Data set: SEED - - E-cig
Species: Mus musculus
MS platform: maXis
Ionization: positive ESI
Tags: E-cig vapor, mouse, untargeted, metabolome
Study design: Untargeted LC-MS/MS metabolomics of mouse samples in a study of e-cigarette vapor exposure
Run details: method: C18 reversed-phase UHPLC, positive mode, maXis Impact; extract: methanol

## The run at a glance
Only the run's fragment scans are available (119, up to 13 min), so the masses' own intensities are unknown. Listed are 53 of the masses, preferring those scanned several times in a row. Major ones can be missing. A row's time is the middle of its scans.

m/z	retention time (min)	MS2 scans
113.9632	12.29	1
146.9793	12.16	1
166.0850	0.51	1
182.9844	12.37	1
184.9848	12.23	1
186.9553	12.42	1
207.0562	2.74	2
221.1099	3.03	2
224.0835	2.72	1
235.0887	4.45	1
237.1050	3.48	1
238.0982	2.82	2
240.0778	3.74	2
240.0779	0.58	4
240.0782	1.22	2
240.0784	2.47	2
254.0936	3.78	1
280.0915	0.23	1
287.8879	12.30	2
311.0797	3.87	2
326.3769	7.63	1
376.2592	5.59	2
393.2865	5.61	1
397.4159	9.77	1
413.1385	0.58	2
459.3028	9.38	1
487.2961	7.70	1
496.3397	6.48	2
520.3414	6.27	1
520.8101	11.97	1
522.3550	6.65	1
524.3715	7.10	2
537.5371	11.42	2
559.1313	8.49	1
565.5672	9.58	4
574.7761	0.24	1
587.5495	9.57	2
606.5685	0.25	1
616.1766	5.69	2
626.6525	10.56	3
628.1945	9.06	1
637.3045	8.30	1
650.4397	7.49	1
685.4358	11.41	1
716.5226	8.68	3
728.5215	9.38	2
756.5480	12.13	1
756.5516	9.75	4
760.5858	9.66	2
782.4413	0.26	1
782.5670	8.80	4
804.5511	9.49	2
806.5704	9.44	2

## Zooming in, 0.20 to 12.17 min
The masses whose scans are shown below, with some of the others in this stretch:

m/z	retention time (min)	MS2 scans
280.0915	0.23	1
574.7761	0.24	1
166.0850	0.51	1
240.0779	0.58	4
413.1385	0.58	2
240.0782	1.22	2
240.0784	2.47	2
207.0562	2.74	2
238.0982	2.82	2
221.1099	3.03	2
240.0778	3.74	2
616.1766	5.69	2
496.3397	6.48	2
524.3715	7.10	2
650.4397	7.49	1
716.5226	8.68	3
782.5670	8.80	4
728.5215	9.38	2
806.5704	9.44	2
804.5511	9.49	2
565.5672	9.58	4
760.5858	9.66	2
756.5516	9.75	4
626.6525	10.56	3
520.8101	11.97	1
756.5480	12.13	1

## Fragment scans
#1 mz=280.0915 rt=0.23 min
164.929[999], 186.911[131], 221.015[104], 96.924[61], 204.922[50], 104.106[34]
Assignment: Composition C8H20NNaO6P+; not identified further. This ion alone may not settle the call. Much of the strong signal is not assigned to this ion.

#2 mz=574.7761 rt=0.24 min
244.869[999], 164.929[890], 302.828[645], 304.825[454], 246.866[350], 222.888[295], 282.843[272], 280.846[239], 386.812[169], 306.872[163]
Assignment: Reads as inorganic or metal-containing ion.

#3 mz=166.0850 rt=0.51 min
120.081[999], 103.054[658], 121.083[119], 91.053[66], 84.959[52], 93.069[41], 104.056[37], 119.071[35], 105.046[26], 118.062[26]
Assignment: Phenylalanine, C9H11NO2, [M+H]+, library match (level 2). SMILES NC(Cc1ccccc1)C(=O)O.
Assigned peaks:
- 91.053 C7H7+ benzyl/tropylium
- 93.069 C7H9+ from *Cc1ccccc1
- 103.054 C8H7+ loss of CH5NO2
- 120.081 C8H10N+ phenylalanine immonium

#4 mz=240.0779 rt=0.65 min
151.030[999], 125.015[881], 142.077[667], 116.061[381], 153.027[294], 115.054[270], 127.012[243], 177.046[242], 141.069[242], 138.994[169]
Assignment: Composition C12H15ClNO2+; not identified further. Likely class: Benzene and substituted derivatives.
Assigned peaks:
- 115.054 C9H7+ loss of C3H8ClNO2
- 125.015 C7H6Cl+ loss of C5H9NO2
- 138.994 C7H4ClO+ loss of C5H11NO
- 141.069 C11H9+
- 151.030 C9H8Cl+ loss of C3H7NO2
- 177.046 C11H10Cl+ loss of CH5NO2

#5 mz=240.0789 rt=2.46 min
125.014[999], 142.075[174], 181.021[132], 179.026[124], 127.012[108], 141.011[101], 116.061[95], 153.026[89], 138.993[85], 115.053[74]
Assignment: Composition C12H15ClNO2+; not identified further.
Assigned peaks:
- 115.053 C9H7+ loss of C3H8ClNO2
- 125.014 C7H6Cl+ loss of C5H9NO2
- 138.993 C7H4ClO+ loss of C5H11NO
- 141.011 C7H6ClO+ loss of C5H9NO
- 179.026 C10H8ClO+ loss of C2H7NO

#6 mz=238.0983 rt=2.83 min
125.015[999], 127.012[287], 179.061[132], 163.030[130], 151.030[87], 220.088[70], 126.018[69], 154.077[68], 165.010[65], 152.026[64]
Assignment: Composition C13H17ClNO+; not identified further. Likely class: Benzene and substituted derivatives.
Assigned peaks:
- 125.015 C7H6Cl+ loss of C6H11NO
- 151.030 C9H8Cl+ loss of C4H9NO
- 152.026 C8H7ClN+ loss of C5H10O
- 163.030 C10H8Cl+ loss of C3H9NO
- 165.010 C9H6ClO+ loss of C4H11N
- 179.061 C11H12Cl+ loss of C2H5NO
- 220.088 C13H15ClN+ loss of H2O

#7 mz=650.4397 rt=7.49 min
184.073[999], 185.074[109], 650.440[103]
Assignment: Tentatively the lipid PC 25:1;O (C33H64NO9P, [M+H]+).
Assigned peaks:
- 184.073 C5H15NO4P+
- 650.440 C33H65NO9P+ precursor

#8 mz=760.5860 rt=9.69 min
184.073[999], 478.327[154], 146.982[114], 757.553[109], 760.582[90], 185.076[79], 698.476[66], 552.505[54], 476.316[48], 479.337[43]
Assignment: C42H83NO8P+; most likely C42H82NO8P as [M+H]+. No structure assigned. Likely class: Glycerophospholipids.
Assigned peaks:
- 184.073 C5H15NO4P+
- 478.327 C24H49NO6P+
- 760.582 C42H83NO8P+ precursor

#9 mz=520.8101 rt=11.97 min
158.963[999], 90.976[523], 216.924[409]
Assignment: Reads as inorganic or metal-containing ion.

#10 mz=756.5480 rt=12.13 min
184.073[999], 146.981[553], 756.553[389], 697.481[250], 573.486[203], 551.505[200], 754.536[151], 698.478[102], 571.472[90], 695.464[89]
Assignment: C42H79NO8P+; most likely C42H78NO8P as [M+H]+. No structure assigned. Likely class: Glycerophospholipids.
Assigned peaks:
- 184.073 C5H15NO4P+
- 571.472 C37H63O4+
- 573.486 C37H65O4+ loss of C5H14NO4P
- 697.481 C39H70O8P+ loss of C3H9N
- 698.478 C38H69NO8P+ loss of C4H10
- 756.553 C42H79NO8P+ precursor

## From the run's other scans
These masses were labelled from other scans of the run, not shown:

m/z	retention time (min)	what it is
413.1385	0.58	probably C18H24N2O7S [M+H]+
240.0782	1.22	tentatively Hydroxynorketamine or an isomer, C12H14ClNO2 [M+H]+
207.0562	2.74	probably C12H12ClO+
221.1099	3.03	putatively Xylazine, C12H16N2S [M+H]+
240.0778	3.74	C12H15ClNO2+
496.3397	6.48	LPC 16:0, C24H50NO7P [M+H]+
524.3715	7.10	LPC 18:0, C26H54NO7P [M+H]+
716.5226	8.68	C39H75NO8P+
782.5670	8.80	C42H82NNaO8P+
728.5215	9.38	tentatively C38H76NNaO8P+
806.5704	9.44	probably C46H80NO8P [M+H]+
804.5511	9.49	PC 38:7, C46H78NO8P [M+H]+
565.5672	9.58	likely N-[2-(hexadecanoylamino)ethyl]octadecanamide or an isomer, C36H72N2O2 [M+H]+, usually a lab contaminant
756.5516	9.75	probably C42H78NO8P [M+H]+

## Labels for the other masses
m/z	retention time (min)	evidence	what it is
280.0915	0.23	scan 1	probably C8H20NNaO6P+ (the spectrum may be mixed)
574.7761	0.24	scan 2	probably an inorganic or metal-containing ion
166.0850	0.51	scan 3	putatively Phenylalanine, C9H11NO2 [M+H]+
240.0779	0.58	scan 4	C12H15ClNO2+
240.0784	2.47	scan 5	C12H15ClNO2+
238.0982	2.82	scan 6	C13H17ClNO+
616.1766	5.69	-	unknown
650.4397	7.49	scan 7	tentatively PC 25:1;O, C33H64NO9P [M+H]+
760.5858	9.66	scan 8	probably C42H82NO8P [M+H]+
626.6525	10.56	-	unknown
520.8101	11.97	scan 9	probably an inorganic or metal-containing ion
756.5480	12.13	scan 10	probably C42H78NO8P [M+H]+